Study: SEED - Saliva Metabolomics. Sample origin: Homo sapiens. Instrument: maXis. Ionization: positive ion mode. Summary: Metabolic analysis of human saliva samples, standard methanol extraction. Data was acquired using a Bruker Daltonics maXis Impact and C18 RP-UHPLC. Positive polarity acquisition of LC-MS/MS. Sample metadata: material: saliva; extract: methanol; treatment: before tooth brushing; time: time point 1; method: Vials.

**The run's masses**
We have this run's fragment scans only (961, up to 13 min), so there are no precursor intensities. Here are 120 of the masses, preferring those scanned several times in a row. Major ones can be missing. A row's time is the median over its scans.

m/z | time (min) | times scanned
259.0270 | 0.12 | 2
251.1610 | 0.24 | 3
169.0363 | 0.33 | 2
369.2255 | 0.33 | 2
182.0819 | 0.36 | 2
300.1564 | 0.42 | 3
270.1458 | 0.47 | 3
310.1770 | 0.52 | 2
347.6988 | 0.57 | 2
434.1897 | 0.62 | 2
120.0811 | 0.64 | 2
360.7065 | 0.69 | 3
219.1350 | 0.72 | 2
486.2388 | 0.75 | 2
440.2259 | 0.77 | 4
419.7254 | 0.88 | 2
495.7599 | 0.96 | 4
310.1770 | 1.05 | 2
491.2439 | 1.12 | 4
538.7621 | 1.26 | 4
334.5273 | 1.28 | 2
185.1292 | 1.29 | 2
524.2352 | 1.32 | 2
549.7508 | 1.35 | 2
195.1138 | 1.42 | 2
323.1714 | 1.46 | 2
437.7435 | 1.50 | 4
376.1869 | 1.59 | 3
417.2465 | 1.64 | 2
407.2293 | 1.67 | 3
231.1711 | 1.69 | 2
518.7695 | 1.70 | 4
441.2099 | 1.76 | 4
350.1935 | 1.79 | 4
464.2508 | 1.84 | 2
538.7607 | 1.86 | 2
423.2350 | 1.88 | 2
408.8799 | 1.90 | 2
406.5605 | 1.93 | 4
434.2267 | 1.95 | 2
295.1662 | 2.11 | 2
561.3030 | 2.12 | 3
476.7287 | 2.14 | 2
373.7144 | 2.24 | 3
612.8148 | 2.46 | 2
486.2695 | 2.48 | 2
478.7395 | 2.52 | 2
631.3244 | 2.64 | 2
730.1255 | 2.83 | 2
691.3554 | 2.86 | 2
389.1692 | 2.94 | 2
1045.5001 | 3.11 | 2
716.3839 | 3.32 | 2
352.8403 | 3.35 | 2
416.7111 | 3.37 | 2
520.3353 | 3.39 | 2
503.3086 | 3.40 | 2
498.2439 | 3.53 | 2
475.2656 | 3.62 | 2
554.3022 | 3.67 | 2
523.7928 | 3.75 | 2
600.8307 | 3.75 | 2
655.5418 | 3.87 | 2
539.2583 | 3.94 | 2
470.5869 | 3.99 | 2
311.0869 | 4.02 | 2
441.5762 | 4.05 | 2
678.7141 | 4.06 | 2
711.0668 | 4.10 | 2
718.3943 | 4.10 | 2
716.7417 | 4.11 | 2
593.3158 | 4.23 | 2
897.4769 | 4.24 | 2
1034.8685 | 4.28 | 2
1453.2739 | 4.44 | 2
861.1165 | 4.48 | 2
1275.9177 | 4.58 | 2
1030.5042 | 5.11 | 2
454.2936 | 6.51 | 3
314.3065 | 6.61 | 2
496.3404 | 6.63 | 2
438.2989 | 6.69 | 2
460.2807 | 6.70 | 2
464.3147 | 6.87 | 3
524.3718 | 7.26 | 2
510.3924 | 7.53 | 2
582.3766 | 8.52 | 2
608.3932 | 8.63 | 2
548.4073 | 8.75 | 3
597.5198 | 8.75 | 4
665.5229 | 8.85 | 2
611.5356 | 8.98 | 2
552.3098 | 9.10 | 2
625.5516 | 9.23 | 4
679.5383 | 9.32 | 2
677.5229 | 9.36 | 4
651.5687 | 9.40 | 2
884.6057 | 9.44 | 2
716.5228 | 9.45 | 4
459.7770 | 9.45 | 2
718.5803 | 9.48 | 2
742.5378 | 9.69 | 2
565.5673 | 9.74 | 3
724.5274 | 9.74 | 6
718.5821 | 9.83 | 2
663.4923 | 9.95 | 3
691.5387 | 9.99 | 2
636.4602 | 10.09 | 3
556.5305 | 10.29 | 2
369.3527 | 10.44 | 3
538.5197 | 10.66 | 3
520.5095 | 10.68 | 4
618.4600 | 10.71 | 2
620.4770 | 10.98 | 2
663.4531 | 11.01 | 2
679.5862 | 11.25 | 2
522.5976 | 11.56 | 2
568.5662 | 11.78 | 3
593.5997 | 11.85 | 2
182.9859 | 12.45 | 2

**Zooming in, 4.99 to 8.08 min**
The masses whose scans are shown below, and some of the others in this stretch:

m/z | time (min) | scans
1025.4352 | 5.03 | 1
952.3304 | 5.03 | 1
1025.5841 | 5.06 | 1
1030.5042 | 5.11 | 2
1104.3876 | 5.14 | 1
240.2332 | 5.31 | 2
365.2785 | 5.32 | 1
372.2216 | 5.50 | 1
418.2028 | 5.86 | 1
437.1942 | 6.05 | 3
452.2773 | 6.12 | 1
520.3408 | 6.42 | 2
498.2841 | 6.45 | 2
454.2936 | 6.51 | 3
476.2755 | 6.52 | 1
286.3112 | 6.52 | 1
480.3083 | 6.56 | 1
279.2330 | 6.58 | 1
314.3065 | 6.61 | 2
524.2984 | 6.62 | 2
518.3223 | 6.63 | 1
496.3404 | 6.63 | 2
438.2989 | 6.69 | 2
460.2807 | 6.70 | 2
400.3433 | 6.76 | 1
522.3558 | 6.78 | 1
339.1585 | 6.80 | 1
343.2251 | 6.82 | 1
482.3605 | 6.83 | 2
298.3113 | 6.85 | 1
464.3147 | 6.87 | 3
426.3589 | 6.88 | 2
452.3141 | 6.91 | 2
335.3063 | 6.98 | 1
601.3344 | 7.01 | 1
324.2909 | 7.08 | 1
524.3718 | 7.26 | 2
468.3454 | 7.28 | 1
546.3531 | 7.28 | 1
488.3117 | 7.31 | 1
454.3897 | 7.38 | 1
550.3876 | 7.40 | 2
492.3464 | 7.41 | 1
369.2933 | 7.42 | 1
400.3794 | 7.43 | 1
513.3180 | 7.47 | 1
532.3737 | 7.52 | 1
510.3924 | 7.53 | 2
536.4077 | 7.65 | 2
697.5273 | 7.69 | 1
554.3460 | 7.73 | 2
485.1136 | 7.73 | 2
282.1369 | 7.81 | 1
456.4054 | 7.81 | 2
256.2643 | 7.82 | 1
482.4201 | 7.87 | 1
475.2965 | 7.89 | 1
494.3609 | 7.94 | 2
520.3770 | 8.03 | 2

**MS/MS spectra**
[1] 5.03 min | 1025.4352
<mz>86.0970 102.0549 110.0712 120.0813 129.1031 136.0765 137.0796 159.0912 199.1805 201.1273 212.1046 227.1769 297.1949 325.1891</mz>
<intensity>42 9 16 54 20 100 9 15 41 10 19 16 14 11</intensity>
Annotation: Low-mass fragments fit 120.0813 C8H10N+, 102.0549 C4H8NO2+, 86.0970 C5H12N+.

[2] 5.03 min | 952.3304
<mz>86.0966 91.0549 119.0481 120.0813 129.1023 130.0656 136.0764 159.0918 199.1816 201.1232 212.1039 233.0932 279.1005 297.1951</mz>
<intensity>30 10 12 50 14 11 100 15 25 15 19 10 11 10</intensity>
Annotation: Low-mass fragments fit 130.0656 C9H8N+, 120.0813 C8H10N+, 91.0549 C7H7+, 86.0966 C5H12N+.

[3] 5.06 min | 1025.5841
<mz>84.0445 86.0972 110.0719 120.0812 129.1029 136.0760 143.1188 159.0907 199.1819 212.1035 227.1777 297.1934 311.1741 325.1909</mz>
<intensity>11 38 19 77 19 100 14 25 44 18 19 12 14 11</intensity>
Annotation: Low-mass fragments fit 120.0812 C8H10N+, 86.0972 C5H12N+, 84.0445 C4H6NO+.

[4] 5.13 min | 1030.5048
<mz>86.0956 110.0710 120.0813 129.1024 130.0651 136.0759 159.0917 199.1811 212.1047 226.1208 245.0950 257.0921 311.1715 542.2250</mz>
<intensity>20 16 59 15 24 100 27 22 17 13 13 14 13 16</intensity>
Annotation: Tentative composition C55H68N9O11+.
Peaks:
- 86.0956 = C5H12N+
- 110.0710 = C5H8N3+
- 120.0813 = C8H10N+
- 129.1024 = C6H13N2O+
- 130.0651 = C9H8N+
- 136.0759 = C8H10NO+
- 159.0917 = C10H11N2+
- 199.1811 = C11H23N2O+
- 212.1047 = C9H14N3O3+

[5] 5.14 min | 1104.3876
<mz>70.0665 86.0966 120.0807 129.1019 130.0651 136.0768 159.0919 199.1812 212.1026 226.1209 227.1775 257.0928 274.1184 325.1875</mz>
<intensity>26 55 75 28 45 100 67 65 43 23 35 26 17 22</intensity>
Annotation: Low-mass fragments fit 159.0919 C10H11N2+, 86.0966 C5H12N+, 70.0665 C4H8N+.

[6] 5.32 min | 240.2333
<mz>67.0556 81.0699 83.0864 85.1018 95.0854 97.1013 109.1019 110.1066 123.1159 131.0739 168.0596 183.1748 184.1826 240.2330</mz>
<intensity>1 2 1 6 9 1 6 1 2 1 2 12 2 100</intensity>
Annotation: Tentative composition C15H30NO+.
Peaks:
- 67.0556 = C5H7+
- 81.0699 = C6H9+
- 83.0864 = C6H11+
- 85.1018 = C6H13+
- 95.0854 = C7H11+
- 97.1013 = C7H13+
- 109.1019 = C8H13+
- 183.1748 = C12H23O+ (C3H7N lost)
- 240.2330 = C15H30NO+ precursor

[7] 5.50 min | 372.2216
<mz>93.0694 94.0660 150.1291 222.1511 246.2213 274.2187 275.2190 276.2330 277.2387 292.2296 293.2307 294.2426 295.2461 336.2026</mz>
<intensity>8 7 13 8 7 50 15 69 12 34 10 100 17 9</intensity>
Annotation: Candidate ion formulas, none certain: C19H34NO4S+, score 0.62. Top candidate: [M+H]+ of C19H33NO4S. Under C19H34NO4S+: fragments: 336.2026 C19H30NO2S+, 294.2426 C18H32NO2+, 276.2330 C18H30NO+, 246.2213 C17H28N+, 222.1511 C13H20NO2+, 150.1291 C10H16N+, 94.0660 C6H8N+, 93.0694 C7H9+.

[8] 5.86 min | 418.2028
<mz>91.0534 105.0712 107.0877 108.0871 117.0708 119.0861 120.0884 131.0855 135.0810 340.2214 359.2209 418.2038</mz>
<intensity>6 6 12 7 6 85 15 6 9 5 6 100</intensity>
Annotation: Low-mass fragments fit 119.0861 C9H11+, 117.0708 C9H9+, 105.0712 C8H9+.

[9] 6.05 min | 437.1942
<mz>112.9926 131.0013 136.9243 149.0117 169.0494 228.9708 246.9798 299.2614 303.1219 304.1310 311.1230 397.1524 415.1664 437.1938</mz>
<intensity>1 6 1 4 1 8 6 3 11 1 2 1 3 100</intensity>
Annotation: Tentative composition C24H30NaO6+. A better scan would help confirm this.

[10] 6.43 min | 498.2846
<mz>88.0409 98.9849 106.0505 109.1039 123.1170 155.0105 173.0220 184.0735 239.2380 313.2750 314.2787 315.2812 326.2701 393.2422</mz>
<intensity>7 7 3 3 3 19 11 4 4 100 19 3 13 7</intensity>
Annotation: Likely the lipid LPS 16:0 (C22H44NO9P, [M+H]+).
Peaks:
- 88.0409 = C3H6NO2+
- 98.9849 = H4O4P+
- 155.0105 = C3H8O5P+
- 173.0220 = C3H10O6P+
- 184.0735 = C5H15NO4P+
- 239.2380 = C16H31O+
- 313.2750 = C19H37O3+
- 326.2701 = C19H36NO3+
- 393.2422 = C19H38O6P+

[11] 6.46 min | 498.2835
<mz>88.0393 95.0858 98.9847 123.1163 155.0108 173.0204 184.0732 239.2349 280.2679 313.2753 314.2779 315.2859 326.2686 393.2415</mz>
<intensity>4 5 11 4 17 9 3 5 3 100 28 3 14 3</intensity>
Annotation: Likely the lipid LPS 16:0 (C22H44NO9P, [M+H]+).
Peaks:
- 95.0858 = C7H11+
- 98.9847 = H4O4P+
- 155.0108 = C3H8O5P+
- 173.0204 = C3H10O6P+
- 313.2753 = C19H37O3+
- 326.2686 = C19H36NO3+

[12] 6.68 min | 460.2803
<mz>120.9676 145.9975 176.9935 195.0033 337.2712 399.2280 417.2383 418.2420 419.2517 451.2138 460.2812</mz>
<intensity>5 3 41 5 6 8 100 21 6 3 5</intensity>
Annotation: Tentatively the lipid LPE O-16:1 (C21H44NO6P, [M+Na]+).
Peaks:
- 176.9935 = C3H7NaO5P+
- 195.0033 = C3H9NaO6P+
- 337.2712 = C19H38NaO3+
- 399.2280 = C19H37NaO5P+ (C2H7NO lost)
- 417.2383 = C19H39NaO6P+ (C2H5N lost)
- 419.2517 = C19H41NaO6P+ (C2H3N lost)
- 460.2812 = C21H44NNaO6P+ precursor

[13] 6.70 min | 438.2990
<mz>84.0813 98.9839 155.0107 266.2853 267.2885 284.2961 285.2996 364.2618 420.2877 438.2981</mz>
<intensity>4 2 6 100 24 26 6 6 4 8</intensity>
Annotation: Elutes with scan 12, and together they fit one molecule, C21H44NO6P, as [M+Na]+ there and [M+H]+ here. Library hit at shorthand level: LPE O-16:1 | C21H44NO6P | [M+H]+.
Peaks:
- 84.0813 = C5H10N+
- 98.9839 = H4O4P+
- 155.0107 = C3H8O5P+
- 266.2853 = C18H36N+
- 284.2961 = C18H38NO+
- 364.2618 = C18H39NO4P+ (C3H6O2 lost)
- 420.2877 = C21H43NO5P+ (H2O lost)
- 438.2981 = C21H45NO6P+ precursor

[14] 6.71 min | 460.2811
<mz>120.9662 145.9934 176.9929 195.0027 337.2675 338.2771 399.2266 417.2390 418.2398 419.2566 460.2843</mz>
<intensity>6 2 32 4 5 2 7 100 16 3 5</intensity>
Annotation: Elutes with scan 13, and together they fit one molecule, C21H44NO6P, as [M+H]+ there and [M+Na]+ here. Tentatively the lipid LPE O-16:1 (C21H44NO6P, [M+Na]+).
Peaks:
- 176.9929 = C3H7NaO5P+
- 399.2266 = C19H37NaO5P+ (C2H7NO lost)
- 417.2390 = C19H39NaO6P+ (C2H5N lost)
- 460.2843 = C21H44NNaO6P+ precursor

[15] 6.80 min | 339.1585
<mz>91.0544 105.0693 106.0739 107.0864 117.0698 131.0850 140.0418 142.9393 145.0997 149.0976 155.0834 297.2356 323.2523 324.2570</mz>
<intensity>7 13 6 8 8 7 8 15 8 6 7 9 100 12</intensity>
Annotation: Low-mass fragments fit 149.0976 C10H13O+, 107.0864 C8H11+, 91.0544 C7H7+.

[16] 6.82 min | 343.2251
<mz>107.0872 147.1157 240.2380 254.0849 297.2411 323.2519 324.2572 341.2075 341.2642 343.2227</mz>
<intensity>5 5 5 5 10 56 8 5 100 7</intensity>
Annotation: Tentative composition C22H31O3+. Possibly formed in the source. Some main peaks are unassigned, so the spectrum may be mixed.

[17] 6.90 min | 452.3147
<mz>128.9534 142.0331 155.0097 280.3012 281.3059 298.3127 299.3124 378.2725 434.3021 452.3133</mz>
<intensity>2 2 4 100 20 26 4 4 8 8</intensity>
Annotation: Tentatively the lipid LPE O-17:1 (C22H46NO6P, [M+H]+).
Peaks:
- 280.3012 = C19H38N+
- 298.3127 = C19H40NO+
- 434.3021 = C22H45NO5P+ (H2O lost)
- 452.3133 = C22H47NO6P+ precursor

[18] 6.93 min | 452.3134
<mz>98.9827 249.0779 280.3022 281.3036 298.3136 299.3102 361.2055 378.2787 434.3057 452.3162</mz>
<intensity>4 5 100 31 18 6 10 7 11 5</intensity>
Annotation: Tentatively the lipid LPE O-17:1 (C22H46NO6P, [M+H]+).
Peaks:
- 280.3022 = C19H38N+
- 298.3136 = C19H40NO+
- 378.2787 = C19H41NO4P+ (C3H6O2 lost)
- 434.3057 = C22H45NO5P+ (H2O lost)
- 452.3162 = C22H47NO6P+ precursor

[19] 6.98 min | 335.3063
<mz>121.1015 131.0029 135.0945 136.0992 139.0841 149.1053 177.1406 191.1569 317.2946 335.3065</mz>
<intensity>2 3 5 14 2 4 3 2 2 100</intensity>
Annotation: Losses from the precursor: H2O to 317.2946. Low-mass fragments fit 121.1015 C9H13+.

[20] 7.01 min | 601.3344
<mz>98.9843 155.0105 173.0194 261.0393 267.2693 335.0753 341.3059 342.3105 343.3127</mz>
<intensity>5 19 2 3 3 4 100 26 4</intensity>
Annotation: Likely the lipid LPI 18:0 (C27H53O12P, [M+H]+).
Peaks:
- 98.9843 = H4O4P+
- 155.0105 = C3H8O5P+
- 335.0753 = C9H20O11P+
- 341.3059 = C21H41O3+

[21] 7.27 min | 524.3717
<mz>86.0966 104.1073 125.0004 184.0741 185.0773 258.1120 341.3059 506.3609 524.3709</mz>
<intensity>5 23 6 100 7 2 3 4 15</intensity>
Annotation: [M+H]+ of LPC 18:0, C26H54NO7P (rule-based lipid annotation). Branching and the place of the chain on the backbone are not determined.
Peaks:
- 86.0966 = C5H12N+
- 104.1073 = C5H14NO+
- 125.0004 = C2H6O4P+
- 184.0741 = C5H15NO4P+
- 524.3709 = C26H55NO7P+ precursor

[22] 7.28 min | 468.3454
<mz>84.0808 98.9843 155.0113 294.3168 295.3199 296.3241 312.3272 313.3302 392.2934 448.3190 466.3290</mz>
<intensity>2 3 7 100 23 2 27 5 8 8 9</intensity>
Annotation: Likely the lipid LPE O-18:0 (C23H50NO6P, [M+H]+).
Peaks:
- 155.0113 = C3H8O5P+
- 294.3168 = C20H40N+
- 312.3272 = C20H42NO+
- 392.2934 = C20H43NO4P+ (C3H8O2 lost)

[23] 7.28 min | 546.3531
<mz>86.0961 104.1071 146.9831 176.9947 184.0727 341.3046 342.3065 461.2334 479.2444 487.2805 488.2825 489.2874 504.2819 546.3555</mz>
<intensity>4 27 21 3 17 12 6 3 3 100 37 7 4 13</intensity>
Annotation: Appears at about the same time as scan 21, and together they fit one molecule, C26H54NO7P, as [M+H]+ there and [M+Na]+ here. Tentatively the lipid LPC 18:0 (C26H54NO7P, [M+Na]+).
Peaks:
- 104.1071 = C5H14NO+
- 146.9831 = C2H5NaO4P+
- 341.3046 = C21H41O3+
- 487.2805 = C23H45NaO7P+ (C3H9N lost)
- 546.3555 = C26H54NNaO7P+ precursor

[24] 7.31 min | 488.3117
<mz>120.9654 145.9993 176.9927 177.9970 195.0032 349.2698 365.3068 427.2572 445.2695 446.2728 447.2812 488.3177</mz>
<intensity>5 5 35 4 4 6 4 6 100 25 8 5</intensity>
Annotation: Likely the lipid LPE O-18:1 (C23H48NO6P, [M+Na]+).
Peaks:
- 145.9993 = C2H6NNaO3P+
- 176.9927 = C3H7NaO5P+
- 349.2698 = C20H38NaO3+
- 427.2572 = C21H41NaO5P+ (C2H7NO lost)
- 445.2695 = C21H43NaO6P+ (C2H5N lost)
- 488.3177 = C23H48NNaO6P+ precursor

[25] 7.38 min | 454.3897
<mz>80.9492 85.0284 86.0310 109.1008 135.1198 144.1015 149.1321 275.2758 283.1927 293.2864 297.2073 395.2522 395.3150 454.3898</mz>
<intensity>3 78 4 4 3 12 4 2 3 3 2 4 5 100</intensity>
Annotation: CAR 20:1, C27H51NO4, [M+H]+; acylcarnitine by its class-specific fragments.
Peaks:
- 85.0284 = C4H5O2+
- 109.1008 = C8H13+
- 144.1015 = C7H14NO2+
- 149.1321 = C11H17+
- 395.3150 = C24H43O4+ (C3H9N lost)
- 454.3898 = C27H52NO4+ precursor

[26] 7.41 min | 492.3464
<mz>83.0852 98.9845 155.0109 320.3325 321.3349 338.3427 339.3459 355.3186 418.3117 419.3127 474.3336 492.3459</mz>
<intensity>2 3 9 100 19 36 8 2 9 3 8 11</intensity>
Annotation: Comes out with scan 25, and together they fit one molecule, C27H51NO4, as [M+H]+ there and [M+K]+ here. Without that clue: Likely the lipid LPE O-20:2 (C25H50NO6P, [M+H]+).
Peaks:
- 155.0109 = C3H8O5P+
- 320.3325 = C22H42N+
- 338.3427 = C22H44NO+
- 418.3117 = C22H45NO4P+ (C3H6O2 lost)
- 474.3336 = C25H49NO5P+ (H2O lost)
- 492.3459 = C25H51NO6P+ precursor

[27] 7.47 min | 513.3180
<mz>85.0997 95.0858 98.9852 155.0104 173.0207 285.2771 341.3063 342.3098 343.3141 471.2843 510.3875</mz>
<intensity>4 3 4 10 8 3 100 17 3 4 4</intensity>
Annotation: Likely the lipid LPG 18:0 (C24H49O9P, [M+H]+).
Peaks:
- 98.9852 = H4O4P+
- 155.0104 = C3H8O5P+
- 173.0207 = C3H10O6P+
- 341.3063 = C21H41O3+

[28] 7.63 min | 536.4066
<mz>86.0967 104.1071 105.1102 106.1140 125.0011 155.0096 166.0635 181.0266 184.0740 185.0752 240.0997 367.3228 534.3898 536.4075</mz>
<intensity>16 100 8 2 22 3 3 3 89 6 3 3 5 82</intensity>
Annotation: Tentatively the lipid LPC O-20:1 (C28H58NO6P, [M+H]+).
Peaks:
- 86.0967 = C5H12N+
- 104.1071 = C5H14NO+
- 125.0011 = C2H6O4P+
- 184.0740 = C5H15NO4P+
- 536.4075 = C28H59NO6P+ precursor

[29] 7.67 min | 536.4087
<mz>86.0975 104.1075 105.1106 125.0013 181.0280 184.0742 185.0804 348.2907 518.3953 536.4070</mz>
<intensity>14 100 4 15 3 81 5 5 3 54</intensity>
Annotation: Tentatively the lipid LPC O-20:1 (C28H58NO6P, [M+H]+).
Peaks:
- 86.0975 = C5H12N+
- 104.1075 = C5H14NO+
- 125.0013 = C2H6O4P+
- 184.0742 = C5H15NO4P+
- 536.4070 = C28H59NO6P+ precursor

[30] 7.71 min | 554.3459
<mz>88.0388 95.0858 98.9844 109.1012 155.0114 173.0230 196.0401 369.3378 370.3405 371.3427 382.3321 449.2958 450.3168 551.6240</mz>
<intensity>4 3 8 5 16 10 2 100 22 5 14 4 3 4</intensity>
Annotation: Likely the lipid LPS 20:0 (C26H52NO9P, [M+H]+).
Peaks:
- 88.0388 = C3H6NO2+
- 98.9844 = H4O4P+
- 109.1012 = C8H13+
- 155.0114 = C3H8O5P+
- 369.3378 = C23H45O3+
- 382.3321 = C23H44NO3+

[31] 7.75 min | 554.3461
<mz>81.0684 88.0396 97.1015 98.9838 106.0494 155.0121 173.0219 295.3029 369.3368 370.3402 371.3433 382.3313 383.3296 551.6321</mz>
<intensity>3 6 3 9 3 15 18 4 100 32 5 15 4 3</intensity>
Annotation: Likely the lipid LPS 20:0 (C26H52NO9P, [M+H]+).
Peaks:
- 88.0396 = C3H6NO2+
- 98.9838 = H4O4P+
- 173.0219 = C3H10O6P+
- 369.3368 = C23H45O3+
- 382.3313 = C23H44NO3+

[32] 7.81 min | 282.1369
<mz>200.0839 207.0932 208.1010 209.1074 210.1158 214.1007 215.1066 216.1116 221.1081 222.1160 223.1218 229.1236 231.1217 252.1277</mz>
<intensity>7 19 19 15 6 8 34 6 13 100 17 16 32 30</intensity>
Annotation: Losses from the precursor: CH2O to 252.1277, C2H4O2 to 222.1160.

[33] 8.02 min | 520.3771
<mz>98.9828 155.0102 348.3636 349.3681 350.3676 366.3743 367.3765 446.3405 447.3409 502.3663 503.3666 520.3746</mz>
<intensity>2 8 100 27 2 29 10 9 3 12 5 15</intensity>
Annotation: Likely the lipid LPE O-22:2 (C27H54NO6P, [M+H]+).
Peaks:
- 155.0102 = C3H8O5P+
- 348.3636 = C24H46N+
- 366.3743 = C24H48NO+
- 446.3405 = C24H49NO4P+ (C3H6O2 lost)
- 502.3663 = C27H53NO5P+ (H2O lost)
- 520.3746 = C27H55NO6P+ precursor

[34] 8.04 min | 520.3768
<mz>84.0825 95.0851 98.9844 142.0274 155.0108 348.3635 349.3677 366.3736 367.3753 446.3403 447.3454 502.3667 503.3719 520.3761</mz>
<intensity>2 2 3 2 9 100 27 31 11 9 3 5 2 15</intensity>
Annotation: Likely the lipid LPE O-22:2 (C27H54NO6P, [M+H]+).
Peaks:
- 155.0108 = C3H8O5P+
- 348.3635 = C24H46N+
- 366.3736 = C24H48NO+
- 446.3403 = C24H49NO4P+ (C3H6O2 lost)
- 502.3667 = C27H53NO5P+ (H2O lost)
- 520.3761 = C27H55NO6P+ precursor

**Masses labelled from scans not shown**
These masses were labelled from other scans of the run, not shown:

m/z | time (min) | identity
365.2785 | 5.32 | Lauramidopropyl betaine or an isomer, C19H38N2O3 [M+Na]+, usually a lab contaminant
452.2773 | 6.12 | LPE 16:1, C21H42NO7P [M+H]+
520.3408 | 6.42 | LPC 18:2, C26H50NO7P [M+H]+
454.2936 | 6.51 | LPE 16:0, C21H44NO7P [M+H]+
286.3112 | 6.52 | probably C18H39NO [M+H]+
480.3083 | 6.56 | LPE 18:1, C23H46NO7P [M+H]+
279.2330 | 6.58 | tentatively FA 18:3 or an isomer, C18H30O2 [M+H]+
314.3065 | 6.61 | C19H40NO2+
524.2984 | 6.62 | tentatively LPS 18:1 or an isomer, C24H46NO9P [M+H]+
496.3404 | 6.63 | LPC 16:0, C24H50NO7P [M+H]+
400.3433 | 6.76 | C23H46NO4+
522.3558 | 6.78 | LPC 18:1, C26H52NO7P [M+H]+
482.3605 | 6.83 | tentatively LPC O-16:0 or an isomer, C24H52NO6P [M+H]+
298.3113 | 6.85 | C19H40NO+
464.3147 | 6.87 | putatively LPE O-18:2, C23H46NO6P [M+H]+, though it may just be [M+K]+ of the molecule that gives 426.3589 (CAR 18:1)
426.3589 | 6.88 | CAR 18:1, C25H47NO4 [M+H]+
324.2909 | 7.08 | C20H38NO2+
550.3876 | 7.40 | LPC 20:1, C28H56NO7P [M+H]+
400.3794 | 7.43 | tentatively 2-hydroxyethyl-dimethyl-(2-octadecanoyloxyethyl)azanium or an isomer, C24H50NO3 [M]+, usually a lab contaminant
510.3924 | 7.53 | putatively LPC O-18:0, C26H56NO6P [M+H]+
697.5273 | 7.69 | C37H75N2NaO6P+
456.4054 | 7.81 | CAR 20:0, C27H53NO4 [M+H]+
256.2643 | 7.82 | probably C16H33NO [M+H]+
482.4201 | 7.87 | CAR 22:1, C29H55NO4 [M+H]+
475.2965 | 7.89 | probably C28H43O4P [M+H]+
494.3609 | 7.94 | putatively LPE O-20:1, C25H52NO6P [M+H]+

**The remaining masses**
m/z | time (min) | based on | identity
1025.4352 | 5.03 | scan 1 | no label
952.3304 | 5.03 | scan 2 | no label
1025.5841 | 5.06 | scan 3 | no label
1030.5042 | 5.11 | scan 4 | tentatively C55H68N9O11+
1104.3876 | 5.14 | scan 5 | no label
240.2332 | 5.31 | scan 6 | tentatively C15H30NO+
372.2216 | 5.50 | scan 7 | no label
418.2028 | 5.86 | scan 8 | no label
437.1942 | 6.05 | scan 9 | tentatively C24H30NaO6+
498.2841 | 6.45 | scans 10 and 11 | likely LPS 16:0, C22H44NO9P [M+H]+
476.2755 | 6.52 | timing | probably [M+Na]+ of the molecule that gives 454.2936 (LPE 16:0)
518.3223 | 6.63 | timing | probably [M+Na]+ of the molecule that gives 496.3404 (LPC 16:0)
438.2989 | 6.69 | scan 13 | putatively LPE O-16:1, C21H44NO6P [M+H]+
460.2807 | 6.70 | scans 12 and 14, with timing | probably [M+Na]+ of the molecule that gives 438.2989 (putatively LPE O-16:1)
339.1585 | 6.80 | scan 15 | no label
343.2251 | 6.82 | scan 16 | tentatively C22H31O3+ (the spectrum may be mixed)
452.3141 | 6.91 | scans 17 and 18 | tentatively LPE O-17:1, C22H46NO6P [M+H]+
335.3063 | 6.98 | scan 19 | no label
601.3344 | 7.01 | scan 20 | likely LPI 18:0, C27H53O12P [M+H]+
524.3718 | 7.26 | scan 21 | LPC 18:0, C26H54NO7P [M+H]+
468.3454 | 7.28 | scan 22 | likely LPE O-18:0, C23H50NO6P [M+H]+
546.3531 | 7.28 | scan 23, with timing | probably [M+Na]+ of the molecule that gives 524.3718 (LPC 18:0)
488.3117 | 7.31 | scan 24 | likely LPE O-18:1, C23H48NO6P [M+Na]+
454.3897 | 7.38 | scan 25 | CAR 20:1, C27H51NO4 [M+H]+
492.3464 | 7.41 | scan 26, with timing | likely LPE O-20:2, C25H50NO6P [M+H]+, though it may just be [M+K]+ of the molecule that gives 454.3897 (CAR 20:1)
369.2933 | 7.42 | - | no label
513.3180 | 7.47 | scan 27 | likely LPG 18:0, C24H49O9P [M+H]+
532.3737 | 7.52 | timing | probably [M+Na]+ of the molecule that gives 510.3924 (putatively LPC O-18:0)
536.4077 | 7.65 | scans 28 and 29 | tentatively LPC O-20:1, C28H58NO6P [M+H]+
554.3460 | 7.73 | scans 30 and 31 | likely LPS 20:0, C26H52NO9P [M+H]+
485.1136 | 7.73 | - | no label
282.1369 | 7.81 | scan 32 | no label
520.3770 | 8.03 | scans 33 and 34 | likely LPE O-22:2, C27H54NO6P [M+H]+

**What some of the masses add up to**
- At 6.51 min, 2 masses probably come from one molecule, LPE 16:0 (C21H44NO7P): 454.2936 [M+H]+ and 476.2755 [M+Na]+.
- At 6.63 min, 2 masses probably come from one molecule, LPC 16:0 (C24H50NO7P): 496.3404 [M+H]+ and 518.3223 [M+Na]+.
- At 6.69 min, 2 masses probably come from one molecule, putatively LPE O-16:1 (C21H44NO6P): 438.2989 [M+H]+ and 460.2807 [M+Na]+.
- At 7.26 min, 2 masses probably come from one molecule, LPC 18:0 (C26H54NO7P): 524.3718 [M+H]+ and 546.3531 [M+Na]+.
- At 7.53 min, 2 masses probably come from one molecule, putatively LPC O-18:0 (C26H56NO6P): 510.3924 [M+H]+ and 532.3737 [M+Na]+.